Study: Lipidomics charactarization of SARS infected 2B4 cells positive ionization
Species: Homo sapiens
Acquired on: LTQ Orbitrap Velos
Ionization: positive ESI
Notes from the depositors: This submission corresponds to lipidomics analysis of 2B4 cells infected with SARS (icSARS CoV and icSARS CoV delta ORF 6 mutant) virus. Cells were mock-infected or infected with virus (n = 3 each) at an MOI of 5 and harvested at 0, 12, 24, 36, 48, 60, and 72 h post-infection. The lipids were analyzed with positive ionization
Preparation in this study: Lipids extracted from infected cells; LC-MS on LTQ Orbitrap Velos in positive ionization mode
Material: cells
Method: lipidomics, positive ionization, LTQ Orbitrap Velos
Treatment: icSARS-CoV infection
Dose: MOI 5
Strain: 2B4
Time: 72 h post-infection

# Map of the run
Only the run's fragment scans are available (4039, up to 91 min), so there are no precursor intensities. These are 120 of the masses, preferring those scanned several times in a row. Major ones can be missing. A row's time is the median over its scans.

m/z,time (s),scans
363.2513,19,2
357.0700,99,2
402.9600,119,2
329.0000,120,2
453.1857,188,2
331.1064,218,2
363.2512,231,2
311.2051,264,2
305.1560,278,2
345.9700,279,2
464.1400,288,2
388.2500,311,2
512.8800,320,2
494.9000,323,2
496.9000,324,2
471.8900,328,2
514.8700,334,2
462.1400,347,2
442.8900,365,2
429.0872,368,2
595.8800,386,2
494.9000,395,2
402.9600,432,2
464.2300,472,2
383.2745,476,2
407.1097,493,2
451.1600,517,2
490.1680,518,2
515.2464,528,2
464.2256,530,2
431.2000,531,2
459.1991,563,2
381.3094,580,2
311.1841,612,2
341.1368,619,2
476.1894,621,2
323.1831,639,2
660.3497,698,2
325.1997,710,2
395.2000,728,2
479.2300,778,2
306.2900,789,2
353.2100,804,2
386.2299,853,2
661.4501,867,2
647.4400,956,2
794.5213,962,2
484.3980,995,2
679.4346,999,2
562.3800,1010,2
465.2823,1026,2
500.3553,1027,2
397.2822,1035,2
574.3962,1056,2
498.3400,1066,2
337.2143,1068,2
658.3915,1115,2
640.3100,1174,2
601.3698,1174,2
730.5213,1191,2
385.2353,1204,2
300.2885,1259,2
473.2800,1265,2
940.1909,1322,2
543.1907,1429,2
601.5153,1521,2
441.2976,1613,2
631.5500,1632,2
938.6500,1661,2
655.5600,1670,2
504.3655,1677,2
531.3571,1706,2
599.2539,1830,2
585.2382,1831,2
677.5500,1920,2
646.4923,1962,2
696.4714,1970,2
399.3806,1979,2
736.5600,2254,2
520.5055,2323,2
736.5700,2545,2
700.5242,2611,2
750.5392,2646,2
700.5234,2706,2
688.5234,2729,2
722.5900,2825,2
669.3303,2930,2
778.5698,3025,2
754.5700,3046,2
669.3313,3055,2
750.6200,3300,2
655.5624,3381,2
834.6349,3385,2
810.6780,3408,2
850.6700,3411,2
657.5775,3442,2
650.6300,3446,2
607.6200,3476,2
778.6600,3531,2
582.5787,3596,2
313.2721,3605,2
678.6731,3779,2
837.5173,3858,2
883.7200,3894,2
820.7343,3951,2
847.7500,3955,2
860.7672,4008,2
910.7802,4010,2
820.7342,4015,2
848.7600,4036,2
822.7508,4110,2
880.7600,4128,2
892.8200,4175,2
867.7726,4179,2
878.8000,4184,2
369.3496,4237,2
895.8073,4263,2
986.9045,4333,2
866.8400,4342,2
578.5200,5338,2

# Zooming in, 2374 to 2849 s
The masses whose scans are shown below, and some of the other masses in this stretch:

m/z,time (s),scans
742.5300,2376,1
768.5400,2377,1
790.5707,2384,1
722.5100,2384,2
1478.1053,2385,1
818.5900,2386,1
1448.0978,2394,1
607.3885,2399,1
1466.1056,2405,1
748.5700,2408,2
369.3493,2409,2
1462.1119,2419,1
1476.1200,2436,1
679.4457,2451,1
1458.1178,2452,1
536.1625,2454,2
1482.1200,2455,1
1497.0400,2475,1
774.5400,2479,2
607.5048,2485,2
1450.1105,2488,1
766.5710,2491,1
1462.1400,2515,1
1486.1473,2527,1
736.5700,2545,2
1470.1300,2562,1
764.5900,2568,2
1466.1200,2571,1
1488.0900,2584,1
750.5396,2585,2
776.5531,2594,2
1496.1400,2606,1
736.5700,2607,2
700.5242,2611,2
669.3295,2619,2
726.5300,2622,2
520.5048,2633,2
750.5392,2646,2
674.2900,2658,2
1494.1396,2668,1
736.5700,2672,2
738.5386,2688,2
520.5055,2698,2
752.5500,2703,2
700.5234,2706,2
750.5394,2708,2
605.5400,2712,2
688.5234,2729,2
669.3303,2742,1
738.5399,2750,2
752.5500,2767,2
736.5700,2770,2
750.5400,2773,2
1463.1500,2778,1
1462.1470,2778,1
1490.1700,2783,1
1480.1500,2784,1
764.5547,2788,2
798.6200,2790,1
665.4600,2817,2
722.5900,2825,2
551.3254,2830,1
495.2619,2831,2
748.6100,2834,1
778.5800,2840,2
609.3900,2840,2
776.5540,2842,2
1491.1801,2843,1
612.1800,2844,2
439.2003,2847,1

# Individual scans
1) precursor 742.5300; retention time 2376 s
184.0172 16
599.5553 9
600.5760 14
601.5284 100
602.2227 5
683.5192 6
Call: Tentative composition C39H78NNaO8P+. This scan alone may not settle the call.
Peak assignments: 601.5284 = C36H74O4P+

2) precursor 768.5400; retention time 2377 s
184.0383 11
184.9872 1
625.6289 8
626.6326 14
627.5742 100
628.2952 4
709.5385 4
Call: Tentative composition C43H77NO8P+. The selected precursor is its M+2 isotope peak.

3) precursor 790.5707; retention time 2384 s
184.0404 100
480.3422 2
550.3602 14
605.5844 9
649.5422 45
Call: Tentative composition C46H81NO7P+. This scan alone may not settle the call.

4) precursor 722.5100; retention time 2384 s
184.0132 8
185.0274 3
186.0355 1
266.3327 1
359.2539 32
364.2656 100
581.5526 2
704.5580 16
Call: Composition C41H73NO7P+; not identified further. This scan alone may not settle the call.

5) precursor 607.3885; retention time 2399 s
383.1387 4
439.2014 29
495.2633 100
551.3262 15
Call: C38H56O4P+; most likely C38H55O4P as [M+H]+. No structure assigned. Likely class: Organic phosphoric acids and derivatives.
Peak assignments: 383.1387 = C22H24O4P+ | 439.2014 = C26H32O4P+ | 495.2633 = C30H40O4P+ | 551.3262 = C34H48O4P+ (loss of C4H8)
Candidates for C38H55O4P [M+H]+, with the chance of each: CC(C)(C)c1ccc(OP(=O)(Oc2ccc(C(C)(C)C)cc2C(C)(C)C)Oc2ccc(C(C)(C)C)cc2C(C)(C)C)cc1 (in silico) (16%) | (2-tert-butylphenyl) bis(2,4-ditert-butylphenyl) phosphate, CC(C)(C)c1ccc(OP(=O)(Oc2ccccc2C(C)(C)C)Oc2ccc(C(C)(C)C)cc2C(C)(C)C)c(C(C)(C)C)c1 (4%) | none of these (80%)

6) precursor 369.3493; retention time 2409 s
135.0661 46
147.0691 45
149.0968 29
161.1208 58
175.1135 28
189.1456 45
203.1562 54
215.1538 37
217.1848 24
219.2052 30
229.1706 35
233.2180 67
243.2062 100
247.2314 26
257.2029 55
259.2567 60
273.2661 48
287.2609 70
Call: Composition C27H45+; not identified further. This scan alone may not settle the call. Some main peaks are unassigned, so the spectrum may be mixed.

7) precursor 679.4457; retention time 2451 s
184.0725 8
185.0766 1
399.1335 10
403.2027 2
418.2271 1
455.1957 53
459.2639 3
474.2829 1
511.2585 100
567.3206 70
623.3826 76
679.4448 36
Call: C42H64O5P+; most likely C42H63O5P as [M+H]+. No structure assigned. Likely class: Organic phosphoric acids and derivatives.
Peak assignments: 399.1335 = C22H24O5P+ | 455.1957 = C26H32O5P+ | 511.2585 = C30H40O5P+ | 567.3206 = C34H48O5P+ | 623.3826 = C38H56O5P+ (loss of C4H8) | 679.4448 = C42H64O5P+ (precursor)

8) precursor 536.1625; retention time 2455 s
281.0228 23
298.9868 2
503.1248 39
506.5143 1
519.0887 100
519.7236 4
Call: Reads as siloxane background ion. This scan alone may not settle the call.

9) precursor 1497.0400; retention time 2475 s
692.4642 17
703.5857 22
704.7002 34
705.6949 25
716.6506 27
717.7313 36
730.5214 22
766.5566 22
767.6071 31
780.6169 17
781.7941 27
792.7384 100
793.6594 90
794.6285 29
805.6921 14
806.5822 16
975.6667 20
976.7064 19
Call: Tentative composition C83H152NO17P2+. This scan alone may not settle the call. Some main peaks are unassigned, so the spectrum may be mixed.

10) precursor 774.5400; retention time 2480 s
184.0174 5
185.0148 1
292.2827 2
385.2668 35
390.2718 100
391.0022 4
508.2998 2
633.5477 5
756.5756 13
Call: Tentative composition C45H77NO7P+.

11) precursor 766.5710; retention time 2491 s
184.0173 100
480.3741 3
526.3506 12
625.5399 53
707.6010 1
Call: Tentative composition C44H81NO7P+. This scan alone may not settle the call.

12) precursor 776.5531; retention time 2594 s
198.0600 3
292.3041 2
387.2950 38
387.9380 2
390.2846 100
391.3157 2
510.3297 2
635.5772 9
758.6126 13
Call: Composition C45H79NO7P+; not identified further. This scan alone may not settle the call.

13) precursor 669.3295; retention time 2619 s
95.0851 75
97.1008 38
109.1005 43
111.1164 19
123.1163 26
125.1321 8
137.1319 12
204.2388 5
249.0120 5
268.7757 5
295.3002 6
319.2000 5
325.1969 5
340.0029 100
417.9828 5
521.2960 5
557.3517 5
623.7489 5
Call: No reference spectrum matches. Formula: undetermined. Fragments with one fitting formula: 137.1319 C10H17+, 125.1321 C9H17+, 123.1163 C9H15+, 111.1164 C8H15+, 109.1005 C8H13+, 97.1008 C7H13+, 95.0851 C7H11+.

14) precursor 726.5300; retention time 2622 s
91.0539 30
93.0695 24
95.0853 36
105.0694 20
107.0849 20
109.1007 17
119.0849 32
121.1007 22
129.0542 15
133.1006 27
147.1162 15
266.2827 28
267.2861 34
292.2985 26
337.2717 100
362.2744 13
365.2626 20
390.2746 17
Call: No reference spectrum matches. Formula: undetermined. Fragments with one fitting formula: 147.1162 C11H15+, 133.1006 C10H13+, 129.0542 C6H9O3+, 121.1007 C9H13+, 119.0849 C9H11+, 109.1007 C8H13+, 107.0849 C8H11+, 105.0694 C8H9+, 95.0853 C7H11+, 93.0695 C7H9+, 91.0539 C7H7+.

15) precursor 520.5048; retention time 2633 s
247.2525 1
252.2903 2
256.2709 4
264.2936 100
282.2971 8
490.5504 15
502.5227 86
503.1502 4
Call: Composition C34H66NO2+; not identified further. This scan alone may not settle the call. Some main peaks are unassigned, so the spectrum may be mixed.

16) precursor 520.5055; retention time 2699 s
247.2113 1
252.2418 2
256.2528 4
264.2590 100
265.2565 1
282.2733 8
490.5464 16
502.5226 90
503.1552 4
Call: Composition C34H66NO2+; not identified further. This scan alone may not settle the call. Some main peaks are unassigned, so the spectrum may be mixed.

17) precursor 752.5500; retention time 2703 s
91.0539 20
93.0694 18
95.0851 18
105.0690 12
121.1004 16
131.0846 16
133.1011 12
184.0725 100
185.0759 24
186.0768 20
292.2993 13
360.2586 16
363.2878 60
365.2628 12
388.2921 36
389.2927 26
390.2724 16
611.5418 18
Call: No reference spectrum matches. Formula: undetermined. Fragments with one fitting formula: 133.1011 C10H13+, 131.0846 C10H11+, 121.1004 C9H13+, 105.0690 C8H9+, 95.0851 C7H11+, 93.0694 C7H9+, 91.0539 C7H7+.

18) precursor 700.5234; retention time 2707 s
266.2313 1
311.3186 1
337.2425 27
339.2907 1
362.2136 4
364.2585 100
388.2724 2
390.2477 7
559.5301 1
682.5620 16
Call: Composition C39H75NO7P+; not identified further. Likely class: Glycerophospholipids. This scan alone may not settle the call.
Peak assignments: 364.2585 = C18H39NO4P+

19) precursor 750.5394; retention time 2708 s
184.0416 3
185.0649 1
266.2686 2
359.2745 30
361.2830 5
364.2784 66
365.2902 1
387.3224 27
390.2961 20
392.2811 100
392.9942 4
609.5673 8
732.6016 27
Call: Tentative composition C43H77NO7P+. This scan alone may not settle the call.

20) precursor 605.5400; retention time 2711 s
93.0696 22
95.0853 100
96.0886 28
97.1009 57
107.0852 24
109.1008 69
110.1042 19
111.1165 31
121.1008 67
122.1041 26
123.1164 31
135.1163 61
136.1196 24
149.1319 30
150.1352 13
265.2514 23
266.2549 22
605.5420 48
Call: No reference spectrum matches. Formula: undetermined. Fragments with one fitting formula: 149.1319 C11H17+, 135.1163 C10H15+, 123.1164 C9H15+, 121.1008 C9H13+, 111.1165 C8H15+, 109.1008 C8H13+, 107.0852 C8H11+, 97.1009 C7H13+, 95.0853 C7H11+, 93.0696 C7H9+.

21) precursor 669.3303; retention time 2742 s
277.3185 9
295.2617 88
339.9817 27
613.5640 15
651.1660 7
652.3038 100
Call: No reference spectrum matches. Candidate ion formulas, none certain: C34H50N2NaO10+, score 0.17. Precursor loses NH3 to 652.3038.

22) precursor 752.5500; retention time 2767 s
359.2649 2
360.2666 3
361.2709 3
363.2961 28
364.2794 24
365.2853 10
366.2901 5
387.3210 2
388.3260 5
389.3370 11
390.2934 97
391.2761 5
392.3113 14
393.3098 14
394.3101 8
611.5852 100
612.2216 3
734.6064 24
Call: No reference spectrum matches. Formula: undetermined.

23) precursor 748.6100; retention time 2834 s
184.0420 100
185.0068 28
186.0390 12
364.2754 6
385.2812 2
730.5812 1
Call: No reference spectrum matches. Candidate ion formulas, none certain: C42H86NO7S+, score 0.15.

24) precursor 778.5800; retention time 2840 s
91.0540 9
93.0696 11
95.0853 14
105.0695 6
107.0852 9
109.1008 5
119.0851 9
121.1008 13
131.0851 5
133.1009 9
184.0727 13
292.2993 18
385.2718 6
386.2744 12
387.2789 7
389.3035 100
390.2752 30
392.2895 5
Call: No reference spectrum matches. Formula: undetermined. Fragments with one fitting formula: 133.1009 C10H13+, 121.1008 C9H13+, 119.0851 C9H11+, 107.0852 C8H11+, 105.0695 C8H9+, 95.0853 C7H11+, 93.0696 C7H9+, 91.0540 C7H7+.

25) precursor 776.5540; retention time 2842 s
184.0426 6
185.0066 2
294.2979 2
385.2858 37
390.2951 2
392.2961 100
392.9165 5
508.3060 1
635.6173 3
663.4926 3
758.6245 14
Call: Tentative composition C45H79NO7P+. This scan alone may not settle the call.

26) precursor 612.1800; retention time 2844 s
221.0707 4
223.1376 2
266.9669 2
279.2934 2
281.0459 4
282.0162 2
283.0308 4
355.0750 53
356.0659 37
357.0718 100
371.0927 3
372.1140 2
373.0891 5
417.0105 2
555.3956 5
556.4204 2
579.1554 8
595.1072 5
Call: Reads as siloxane background ion. This scan alone may not settle the call.

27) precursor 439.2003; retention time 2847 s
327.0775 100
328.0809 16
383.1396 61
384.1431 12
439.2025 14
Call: C26H32O4P+; most likely C26H31O4P as [M+H]+. No structure assigned.
Peak assignments: 327.0775 = C18H16O4P+ | 383.1396 = C22H24O4P+ (loss of C4H8) | 439.2025 = C26H32O4P+ (precursor)

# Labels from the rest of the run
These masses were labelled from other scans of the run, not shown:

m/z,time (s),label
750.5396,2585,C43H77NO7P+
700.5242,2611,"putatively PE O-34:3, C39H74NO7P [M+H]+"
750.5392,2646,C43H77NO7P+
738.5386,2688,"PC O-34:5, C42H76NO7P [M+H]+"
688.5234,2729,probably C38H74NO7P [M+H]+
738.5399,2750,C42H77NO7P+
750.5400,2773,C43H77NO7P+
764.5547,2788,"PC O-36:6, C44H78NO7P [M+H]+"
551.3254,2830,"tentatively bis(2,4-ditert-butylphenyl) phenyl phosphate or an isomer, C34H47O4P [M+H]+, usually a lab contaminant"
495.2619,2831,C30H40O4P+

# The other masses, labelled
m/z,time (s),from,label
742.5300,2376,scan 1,tentatively C39H78NNaO8P+
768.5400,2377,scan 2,perhaps an isotope peak of C43H77NO8P+
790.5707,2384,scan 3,tentatively C46H81NO7P+
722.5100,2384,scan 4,probably C41H73NO7P+
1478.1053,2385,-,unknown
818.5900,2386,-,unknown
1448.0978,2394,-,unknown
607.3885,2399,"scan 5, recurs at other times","probably C38H55O4P [M+H]+ (perhaps background, or a peak's tail)"
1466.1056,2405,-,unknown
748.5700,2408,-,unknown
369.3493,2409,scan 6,probably C27H45+ (the spectrum may be mixed)
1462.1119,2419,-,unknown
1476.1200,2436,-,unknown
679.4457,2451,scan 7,probably C42H63O5P [M+H]+
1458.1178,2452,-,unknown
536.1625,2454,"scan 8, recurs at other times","probably a siloxane background ion (perhaps background, or a peak's tail)"
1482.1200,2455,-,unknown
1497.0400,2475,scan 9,tentatively C83H152NO17P2+ (the spectrum may be mixed)
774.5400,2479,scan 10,tentatively C45H77NO7P+
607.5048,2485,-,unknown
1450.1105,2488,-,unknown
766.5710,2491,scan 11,tentatively C44H81NO7P+
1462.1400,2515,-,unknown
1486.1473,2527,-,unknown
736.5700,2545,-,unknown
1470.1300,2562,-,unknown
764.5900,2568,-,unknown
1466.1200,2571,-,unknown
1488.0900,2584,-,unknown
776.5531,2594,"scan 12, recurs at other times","probably C45H79NO7P+ (perhaps background, or a peak's tail)"
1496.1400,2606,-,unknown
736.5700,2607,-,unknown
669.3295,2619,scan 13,unknown
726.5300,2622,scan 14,unknown
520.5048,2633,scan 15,probably C34H66NO2+ (the spectrum may be mixed)
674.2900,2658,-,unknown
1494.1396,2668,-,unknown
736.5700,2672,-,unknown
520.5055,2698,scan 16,probably C34H66NO2+ (the spectrum may be mixed)
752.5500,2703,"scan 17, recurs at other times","unknown (perhaps background, or a peak's tail)"
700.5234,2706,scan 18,probably C39H75NO7P+
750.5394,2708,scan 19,tentatively C43H77NO7P+
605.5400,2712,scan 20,unknown
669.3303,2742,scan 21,unknown
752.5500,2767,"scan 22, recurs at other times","unknown (perhaps background, or a peak's tail)"
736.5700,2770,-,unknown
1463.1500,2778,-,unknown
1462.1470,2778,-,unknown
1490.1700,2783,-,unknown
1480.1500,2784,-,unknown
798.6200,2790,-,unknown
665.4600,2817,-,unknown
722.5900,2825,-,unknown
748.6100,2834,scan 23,unknown
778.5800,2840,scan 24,unknown
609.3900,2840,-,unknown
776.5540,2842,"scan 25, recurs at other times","tentatively C45H79NO7P+ (perhaps background, or a peak's tail)"
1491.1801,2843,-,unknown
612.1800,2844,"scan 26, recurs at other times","probably a siloxane background ion (perhaps background, or a peak's tail)"
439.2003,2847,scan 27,probably C26H31O4P [M+H]+